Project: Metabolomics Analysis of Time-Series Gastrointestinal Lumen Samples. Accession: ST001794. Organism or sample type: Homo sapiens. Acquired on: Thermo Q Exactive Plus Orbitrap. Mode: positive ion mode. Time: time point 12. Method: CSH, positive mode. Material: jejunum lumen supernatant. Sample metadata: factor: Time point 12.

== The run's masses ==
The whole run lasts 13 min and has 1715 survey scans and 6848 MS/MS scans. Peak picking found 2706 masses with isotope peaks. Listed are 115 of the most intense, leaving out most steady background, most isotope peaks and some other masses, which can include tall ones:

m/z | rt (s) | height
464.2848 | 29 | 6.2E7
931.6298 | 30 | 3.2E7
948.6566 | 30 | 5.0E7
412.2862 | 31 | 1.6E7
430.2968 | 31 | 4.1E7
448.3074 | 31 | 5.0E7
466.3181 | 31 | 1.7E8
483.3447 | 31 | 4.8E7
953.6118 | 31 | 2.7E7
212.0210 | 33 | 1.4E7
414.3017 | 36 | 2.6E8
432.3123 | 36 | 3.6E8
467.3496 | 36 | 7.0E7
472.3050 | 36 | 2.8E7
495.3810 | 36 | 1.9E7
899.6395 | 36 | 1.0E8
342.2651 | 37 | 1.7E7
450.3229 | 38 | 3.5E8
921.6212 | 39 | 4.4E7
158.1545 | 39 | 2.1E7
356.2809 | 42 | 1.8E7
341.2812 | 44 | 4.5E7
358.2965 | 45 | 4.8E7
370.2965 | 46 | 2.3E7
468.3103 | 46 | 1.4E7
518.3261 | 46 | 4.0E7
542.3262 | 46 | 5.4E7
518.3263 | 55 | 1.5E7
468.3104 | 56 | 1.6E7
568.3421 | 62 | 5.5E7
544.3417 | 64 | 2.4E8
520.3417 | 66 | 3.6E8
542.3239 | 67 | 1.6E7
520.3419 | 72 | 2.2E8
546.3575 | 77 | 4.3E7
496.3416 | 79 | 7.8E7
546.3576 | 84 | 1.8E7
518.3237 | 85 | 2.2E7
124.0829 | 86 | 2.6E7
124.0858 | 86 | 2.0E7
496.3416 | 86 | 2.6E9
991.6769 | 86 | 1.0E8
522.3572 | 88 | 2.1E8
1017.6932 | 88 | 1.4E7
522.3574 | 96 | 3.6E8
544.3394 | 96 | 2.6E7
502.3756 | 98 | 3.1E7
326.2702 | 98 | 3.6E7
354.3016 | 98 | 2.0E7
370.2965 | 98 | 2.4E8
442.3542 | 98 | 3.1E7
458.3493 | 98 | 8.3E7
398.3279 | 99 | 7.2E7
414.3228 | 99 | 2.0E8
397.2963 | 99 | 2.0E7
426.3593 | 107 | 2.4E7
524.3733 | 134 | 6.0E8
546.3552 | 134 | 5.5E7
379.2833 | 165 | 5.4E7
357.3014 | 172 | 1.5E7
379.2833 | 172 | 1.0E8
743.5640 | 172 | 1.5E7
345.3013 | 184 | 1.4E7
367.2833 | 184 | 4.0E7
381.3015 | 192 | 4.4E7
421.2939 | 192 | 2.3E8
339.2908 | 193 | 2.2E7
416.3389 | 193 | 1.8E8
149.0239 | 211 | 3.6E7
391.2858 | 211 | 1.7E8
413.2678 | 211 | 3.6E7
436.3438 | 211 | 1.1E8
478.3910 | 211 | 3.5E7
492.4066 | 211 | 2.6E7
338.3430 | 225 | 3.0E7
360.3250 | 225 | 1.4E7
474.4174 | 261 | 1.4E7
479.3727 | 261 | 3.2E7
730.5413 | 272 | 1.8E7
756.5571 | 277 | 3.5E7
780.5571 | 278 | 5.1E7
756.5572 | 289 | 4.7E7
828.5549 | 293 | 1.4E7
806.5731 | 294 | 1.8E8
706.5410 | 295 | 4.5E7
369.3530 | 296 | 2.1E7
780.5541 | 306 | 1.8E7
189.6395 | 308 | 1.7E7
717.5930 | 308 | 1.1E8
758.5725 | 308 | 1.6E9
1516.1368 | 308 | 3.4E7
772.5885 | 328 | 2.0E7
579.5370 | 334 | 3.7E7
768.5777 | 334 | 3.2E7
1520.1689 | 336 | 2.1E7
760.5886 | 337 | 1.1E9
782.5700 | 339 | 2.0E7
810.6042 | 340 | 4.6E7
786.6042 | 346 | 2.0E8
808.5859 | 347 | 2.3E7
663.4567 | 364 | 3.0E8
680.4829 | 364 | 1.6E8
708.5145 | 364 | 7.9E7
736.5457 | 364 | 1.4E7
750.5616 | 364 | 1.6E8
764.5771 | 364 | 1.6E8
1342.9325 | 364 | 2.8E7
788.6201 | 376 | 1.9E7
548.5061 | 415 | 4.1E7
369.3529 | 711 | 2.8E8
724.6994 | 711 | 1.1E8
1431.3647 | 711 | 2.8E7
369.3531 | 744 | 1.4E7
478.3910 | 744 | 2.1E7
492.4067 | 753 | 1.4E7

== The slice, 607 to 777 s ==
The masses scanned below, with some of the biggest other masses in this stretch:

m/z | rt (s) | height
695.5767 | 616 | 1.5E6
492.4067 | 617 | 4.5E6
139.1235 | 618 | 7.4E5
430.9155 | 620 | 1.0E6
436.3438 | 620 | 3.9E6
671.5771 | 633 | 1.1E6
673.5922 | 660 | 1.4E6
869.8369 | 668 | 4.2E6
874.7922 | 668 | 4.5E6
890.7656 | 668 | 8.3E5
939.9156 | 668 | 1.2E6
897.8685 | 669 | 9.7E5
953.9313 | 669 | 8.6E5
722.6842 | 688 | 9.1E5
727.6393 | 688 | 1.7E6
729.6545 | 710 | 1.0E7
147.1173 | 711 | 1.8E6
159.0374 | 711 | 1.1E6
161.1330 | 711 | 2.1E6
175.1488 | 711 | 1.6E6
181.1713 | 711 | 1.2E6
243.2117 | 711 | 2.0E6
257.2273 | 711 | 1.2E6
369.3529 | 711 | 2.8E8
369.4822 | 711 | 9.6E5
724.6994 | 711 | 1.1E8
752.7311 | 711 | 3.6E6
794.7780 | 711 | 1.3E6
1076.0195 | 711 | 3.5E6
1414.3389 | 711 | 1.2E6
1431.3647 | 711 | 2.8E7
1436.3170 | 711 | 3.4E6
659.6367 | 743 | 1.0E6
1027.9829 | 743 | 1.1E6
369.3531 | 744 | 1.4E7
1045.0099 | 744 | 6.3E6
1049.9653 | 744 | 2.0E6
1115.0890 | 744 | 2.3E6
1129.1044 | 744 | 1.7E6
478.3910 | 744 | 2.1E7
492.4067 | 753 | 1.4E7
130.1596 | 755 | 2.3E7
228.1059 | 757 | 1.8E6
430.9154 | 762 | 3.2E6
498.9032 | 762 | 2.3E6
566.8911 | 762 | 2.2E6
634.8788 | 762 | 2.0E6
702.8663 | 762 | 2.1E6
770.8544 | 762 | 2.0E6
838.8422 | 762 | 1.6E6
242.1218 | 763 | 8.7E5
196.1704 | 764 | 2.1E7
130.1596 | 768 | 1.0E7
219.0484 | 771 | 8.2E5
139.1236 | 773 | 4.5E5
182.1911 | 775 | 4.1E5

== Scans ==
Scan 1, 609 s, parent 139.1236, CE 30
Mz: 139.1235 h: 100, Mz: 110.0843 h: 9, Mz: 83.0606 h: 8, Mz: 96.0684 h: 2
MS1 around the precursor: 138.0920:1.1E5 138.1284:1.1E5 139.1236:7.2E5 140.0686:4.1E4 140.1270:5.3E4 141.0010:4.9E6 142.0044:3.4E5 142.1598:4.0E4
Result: Neutral losses: C4H8 to 83.0606. Ion formula C8H15N2+; adduct and structure open. Confidence 1.00.
Ranked candidates:
- C4mim, CCCCn1cc[n+](C)c1 as [M]+ 0.20
- 5-butan-2-yl-2-methyl-1H-imidazole, CCC(C)c1cnc(C)[nH]1 as [M+H]+ 0.09
- 5-butan-2-yl-1-methylimidazole, CCC(C)c1cncn1C as [M+H]+ 0.05
- something else 0.66

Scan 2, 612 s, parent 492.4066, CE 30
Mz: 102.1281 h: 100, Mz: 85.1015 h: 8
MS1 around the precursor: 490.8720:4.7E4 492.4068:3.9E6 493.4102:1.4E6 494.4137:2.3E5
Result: Tentative composition C30H54NO4+. Confidence 0.81.

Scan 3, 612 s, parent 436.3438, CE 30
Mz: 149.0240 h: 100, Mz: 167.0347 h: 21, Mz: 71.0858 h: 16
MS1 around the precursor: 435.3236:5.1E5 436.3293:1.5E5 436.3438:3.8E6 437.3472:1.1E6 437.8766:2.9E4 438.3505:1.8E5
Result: Likely formula C26H42O4 ([M+NH4]+, ion C26H46NO4+). Confidence 0.93. Class: Benzene and substituted derivatives.
Ranked candidates for C26H42O4 [M+NH4]+:
- Dinonyl phthalate, CCCCCCCCCOC(=O)c1ccccc1C(=O)OCCCCCCCCC 0.11
- Octyl decyl phthalate, CCCCCCCCCCOC(=O)c1ccccc1C(=O)OCCCCCCCC 0.05
- 1-O-heptyl 2-O-undecyl benzene-1,2-dicarboxylate, CCCCCCCCCCCOC(=O)c1ccccc1C(=O)OCCCCCCC 0.04
- bis(2-ethylheptyl) benzene-1,2-dicarboxylate, CCCCCC(CC)COC(=O)c1ccccc1C(=O)OCC(CC)CCCCC 0.03
- something else 0.77

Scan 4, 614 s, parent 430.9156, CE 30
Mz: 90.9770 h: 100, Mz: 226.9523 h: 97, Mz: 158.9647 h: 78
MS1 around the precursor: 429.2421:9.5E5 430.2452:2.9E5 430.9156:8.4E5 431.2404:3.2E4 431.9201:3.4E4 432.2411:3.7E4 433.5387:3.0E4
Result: Reads as salt cluster ion. Confidence 0.80.

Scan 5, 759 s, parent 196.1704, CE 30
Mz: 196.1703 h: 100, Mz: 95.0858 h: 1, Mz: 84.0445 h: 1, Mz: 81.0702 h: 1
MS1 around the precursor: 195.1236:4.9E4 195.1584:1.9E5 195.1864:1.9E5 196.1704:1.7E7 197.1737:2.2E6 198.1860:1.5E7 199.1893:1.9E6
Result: Ion formula C12H22NO+; adduct and structure open. Confidence 1.00.

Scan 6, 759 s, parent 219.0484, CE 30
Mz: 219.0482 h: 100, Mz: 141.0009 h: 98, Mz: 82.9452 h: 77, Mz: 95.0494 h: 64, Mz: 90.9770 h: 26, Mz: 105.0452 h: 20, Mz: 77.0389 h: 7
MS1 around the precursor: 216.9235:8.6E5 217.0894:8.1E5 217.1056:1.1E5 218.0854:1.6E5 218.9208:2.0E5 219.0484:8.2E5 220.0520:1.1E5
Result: Fragments: 141.0009 C6H5O2S+, 95.0494 C6H7O+, 77.0389 C6H5+. Best structure, with high confidence: Diphenylsulfone, O=S(=O)(c1ccccc1)c1ccccc1 (C12H10O2S, [M+H]+). Confidence 0.91. Class: Benzene and substituted derivatives.
Ranked candidates for C12H10O2S [M+H]+:
- Diphenylsulfone, O=S(=O)(c1ccccc1)c1ccccc1 0.91
- something else 0.09

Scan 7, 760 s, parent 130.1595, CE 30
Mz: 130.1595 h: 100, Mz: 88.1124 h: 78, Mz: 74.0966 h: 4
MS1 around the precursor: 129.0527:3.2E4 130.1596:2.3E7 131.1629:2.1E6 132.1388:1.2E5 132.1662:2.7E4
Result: Ion formula C8H20N+; adduct and structure open. Confidence 1.00. Class: Organonitrogen compounds.

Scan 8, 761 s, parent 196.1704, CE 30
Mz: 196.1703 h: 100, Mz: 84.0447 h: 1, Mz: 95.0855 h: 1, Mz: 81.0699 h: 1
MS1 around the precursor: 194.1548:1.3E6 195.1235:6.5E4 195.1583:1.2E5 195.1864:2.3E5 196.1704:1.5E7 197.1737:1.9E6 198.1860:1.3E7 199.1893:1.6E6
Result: Ion formula C12H22NO+; adduct and structure open. Confidence 1.00.

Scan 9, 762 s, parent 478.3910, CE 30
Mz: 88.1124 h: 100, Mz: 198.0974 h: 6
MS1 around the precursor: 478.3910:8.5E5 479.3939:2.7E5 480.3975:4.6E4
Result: Ion formula C29H52NO4+; adduct and structure open. Confidence 0.92. Class: Steroids and steroid derivatives.

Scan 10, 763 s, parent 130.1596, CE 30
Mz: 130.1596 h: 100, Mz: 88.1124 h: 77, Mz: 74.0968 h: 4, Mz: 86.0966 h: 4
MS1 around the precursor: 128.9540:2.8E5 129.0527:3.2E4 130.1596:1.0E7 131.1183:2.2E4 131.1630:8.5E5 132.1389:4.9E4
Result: Peaks explained: 88.1124 C5H14N+, 86.0966 C5H12N+, 74.0968 C4H12N+. Ion formula C8H20N+; adduct and structure open. Confidence 1.00. Class: Organonitrogen compounds.

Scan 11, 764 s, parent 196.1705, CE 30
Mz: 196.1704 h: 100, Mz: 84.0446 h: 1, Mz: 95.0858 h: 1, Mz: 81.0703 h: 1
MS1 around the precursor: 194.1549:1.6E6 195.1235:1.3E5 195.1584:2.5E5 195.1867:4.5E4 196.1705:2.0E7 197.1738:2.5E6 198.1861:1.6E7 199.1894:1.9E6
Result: Fragments: 95.0858 C7H11+, 84.0446 C4H6NO+, 81.0703 C6H9+. Ion formula C12H22NO+; adduct and structure open. Confidence 1.00.

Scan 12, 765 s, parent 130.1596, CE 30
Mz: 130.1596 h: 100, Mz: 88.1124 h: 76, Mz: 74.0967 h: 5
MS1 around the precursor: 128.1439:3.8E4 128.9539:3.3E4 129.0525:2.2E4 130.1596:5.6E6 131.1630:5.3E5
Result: Ion formula C8H20N+; adduct and structure open. Confidence 1.00. Class: Organonitrogen compounds.

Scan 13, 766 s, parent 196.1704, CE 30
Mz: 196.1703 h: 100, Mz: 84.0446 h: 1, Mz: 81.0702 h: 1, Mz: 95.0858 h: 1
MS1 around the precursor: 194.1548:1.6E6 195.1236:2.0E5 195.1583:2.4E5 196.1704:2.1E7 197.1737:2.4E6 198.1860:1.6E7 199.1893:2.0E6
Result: Fragment formulas: 95.0858 C7H11+, 84.0446 C4H6NO+, 81.0702 C6H9+. Ion formula C12H22NO+; adduct and structure open. Confidence 1.00.

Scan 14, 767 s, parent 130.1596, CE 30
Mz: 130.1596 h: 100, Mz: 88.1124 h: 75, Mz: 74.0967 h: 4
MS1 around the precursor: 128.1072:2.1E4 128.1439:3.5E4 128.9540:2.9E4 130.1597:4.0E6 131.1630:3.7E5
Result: Fragments: 88.1124 C5H14N+, 74.0967 C4H12N+. Ion formula C8H20N+; adduct and structure open. Confidence 1.00. Class: Organonitrogen compounds.

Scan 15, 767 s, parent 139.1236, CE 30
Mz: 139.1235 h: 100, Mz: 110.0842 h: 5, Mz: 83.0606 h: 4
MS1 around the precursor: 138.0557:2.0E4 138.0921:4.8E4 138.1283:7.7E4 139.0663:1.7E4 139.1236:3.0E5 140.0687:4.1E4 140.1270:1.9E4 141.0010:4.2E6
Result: Likely formula C8H14N2 ([M+H]+, ion C8H15N2+). Confidence 0.97.
Ranked candidates for C8H15N2 [M]+:
- C4mim, CCCCn1cc[n+](C)c1 0.18
- something else 0.82

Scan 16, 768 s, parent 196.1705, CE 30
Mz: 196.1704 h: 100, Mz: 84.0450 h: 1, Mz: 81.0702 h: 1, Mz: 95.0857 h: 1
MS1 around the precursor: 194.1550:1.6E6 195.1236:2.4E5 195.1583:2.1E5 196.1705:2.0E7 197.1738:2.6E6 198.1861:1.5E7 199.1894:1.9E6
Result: Ion formula C12H22NO+; adduct and structure open. Confidence 1.00.

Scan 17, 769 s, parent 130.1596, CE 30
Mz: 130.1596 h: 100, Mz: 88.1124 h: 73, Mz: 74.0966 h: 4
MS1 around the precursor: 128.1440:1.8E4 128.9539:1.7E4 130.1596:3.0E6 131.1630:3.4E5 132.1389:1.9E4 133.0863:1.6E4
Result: Ion formula C8H20N+; adduct and structure open. Confidence 1.00. Class: Organonitrogen compounds.

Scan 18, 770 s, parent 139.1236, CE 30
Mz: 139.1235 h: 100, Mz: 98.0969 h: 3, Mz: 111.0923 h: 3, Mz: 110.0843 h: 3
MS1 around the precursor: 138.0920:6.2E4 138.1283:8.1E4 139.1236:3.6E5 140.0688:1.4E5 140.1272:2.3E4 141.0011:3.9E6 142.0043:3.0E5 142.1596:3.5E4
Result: Peaks explained: 111.0923 C6H11N2+, 98.0969 C6H12N+. Ion formula C8H15N2+; adduct and structure open. Confidence 1.00.

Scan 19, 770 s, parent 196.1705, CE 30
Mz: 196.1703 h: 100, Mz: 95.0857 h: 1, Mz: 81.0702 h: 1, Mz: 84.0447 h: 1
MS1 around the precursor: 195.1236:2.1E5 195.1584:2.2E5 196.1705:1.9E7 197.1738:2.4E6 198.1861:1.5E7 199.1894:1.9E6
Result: Ion formula C12H22NO+; adduct and structure open. Confidence 1.00.

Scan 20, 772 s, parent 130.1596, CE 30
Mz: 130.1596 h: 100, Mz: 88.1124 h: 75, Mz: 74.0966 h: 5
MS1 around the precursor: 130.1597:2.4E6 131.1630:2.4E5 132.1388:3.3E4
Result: Fragment formulas: 88.1124 C5H14N+, 74.0966 C4H12N+. Ion formula C8H20N+; adduct and structure open. Confidence 1.00. Class: Organonitrogen compounds.

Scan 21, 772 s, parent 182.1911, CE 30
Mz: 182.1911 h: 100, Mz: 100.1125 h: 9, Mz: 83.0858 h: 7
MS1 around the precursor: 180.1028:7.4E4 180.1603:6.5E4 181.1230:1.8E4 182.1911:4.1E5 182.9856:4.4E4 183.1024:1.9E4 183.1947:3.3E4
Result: Ion formula C12H24N+; adduct and structure open. Confidence 1.00.

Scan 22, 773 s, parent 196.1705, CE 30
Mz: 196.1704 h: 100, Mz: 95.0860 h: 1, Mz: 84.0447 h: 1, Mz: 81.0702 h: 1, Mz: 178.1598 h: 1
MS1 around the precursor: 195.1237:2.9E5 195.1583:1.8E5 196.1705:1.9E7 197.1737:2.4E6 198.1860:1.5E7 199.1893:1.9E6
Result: Fragment formulas: 95.0860 C7H11+, 84.0447 C4H6NO+. Ion formula C12H22NO+; adduct and structure open. Confidence 0.99.

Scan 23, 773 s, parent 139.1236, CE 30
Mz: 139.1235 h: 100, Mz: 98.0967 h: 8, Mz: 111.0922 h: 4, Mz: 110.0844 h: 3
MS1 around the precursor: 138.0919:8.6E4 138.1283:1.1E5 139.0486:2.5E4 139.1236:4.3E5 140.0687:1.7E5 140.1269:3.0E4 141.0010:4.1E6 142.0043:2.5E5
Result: Ion formula C8H15N2+; adduct and structure open. Confidence 1.00.

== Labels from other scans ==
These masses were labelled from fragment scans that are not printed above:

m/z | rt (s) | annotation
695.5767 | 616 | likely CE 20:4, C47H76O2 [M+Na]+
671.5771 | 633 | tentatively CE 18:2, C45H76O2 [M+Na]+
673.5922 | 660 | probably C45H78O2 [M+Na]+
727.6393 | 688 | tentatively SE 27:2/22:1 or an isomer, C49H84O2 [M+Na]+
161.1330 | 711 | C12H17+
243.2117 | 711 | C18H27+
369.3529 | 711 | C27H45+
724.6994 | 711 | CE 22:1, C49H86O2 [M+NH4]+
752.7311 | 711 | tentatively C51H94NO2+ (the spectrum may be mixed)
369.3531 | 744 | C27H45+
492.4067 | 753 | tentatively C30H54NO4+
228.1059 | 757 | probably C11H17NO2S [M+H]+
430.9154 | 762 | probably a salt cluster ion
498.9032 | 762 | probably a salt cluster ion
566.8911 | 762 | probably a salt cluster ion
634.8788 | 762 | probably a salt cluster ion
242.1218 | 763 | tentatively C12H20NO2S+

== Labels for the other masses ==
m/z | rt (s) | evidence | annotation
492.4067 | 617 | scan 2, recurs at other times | tentatively C30H54NO4+ (perhaps background, or a peak's tail)
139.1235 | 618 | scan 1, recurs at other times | C8H15N2+ (perhaps background, or a peak's tail)
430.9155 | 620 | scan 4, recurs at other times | probably a salt cluster ion (perhaps background, or a peak's tail)
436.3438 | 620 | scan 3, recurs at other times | probably C26H42O4 [M+NH4]+ (perhaps background, or a peak's tail)
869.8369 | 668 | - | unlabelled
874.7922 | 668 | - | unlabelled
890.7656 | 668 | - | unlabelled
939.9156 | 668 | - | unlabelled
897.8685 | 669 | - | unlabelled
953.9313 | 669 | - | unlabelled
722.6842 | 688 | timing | probably [M+NH4]+ of the molecule that gives 727.6393 (tentatively SE 27:2/22:1 or an isomer)
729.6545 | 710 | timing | probably [M+Na]+ of the molecule that gives 724.6994 (CE 22:1)
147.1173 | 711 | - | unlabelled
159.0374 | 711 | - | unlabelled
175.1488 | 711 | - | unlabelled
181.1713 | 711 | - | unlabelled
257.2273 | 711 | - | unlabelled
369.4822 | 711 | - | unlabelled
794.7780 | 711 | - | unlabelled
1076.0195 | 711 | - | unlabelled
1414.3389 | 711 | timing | probably [2M+H]+ of the molecule that gives 724.6994 (CE 22:1)
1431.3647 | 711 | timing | probably [2M+NH4]+ of the molecule that gives 724.6994 (CE 22:1)
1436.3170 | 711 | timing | probably [2M+Na]+ of the molecule that gives 724.6994 (CE 22:1)
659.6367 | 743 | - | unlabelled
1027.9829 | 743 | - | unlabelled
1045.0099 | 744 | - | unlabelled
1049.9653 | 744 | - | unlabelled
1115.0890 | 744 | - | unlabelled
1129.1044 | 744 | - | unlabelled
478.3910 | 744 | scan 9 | C29H52NO4+
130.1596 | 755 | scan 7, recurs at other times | C8H20N+ (perhaps background, or a peak's tail)
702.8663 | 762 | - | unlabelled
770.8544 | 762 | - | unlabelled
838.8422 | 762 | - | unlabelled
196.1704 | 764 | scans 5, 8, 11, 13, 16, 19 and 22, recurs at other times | C12H22NO+ (perhaps background, or a peak's tail)
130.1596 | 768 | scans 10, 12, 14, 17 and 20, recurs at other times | C8H20N+ (perhaps background, or a peak's tail)
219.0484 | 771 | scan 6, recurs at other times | Diphenylsulfone, C12H10O2S [M+H]+, usually a lab contaminant (perhaps background, or a peak's tail)
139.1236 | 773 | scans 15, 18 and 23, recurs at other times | probably C8H14N2 [M+H]+ (perhaps background, or a peak's tail)
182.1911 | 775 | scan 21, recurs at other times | C12H24N+ (perhaps background, or a peak's tail)

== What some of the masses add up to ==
- At 688 s, 2 masses probably come from one molecule, tentatively SE 27:2/22:1 or an isomer (C49H84O2): 727.6393 [M+Na]+ and 722.6842 [M+NH4]+.
- At 711 s, 5 masses probably come from one molecule, CE 22:1 (C49H86O2): 724.6994 [M+NH4]+, 729.6545 [M+Na]+, 1414.3389 [2M+H]+, 1436.3170 [2M+Na]+ and 1431.3647 [2M+NH4]+.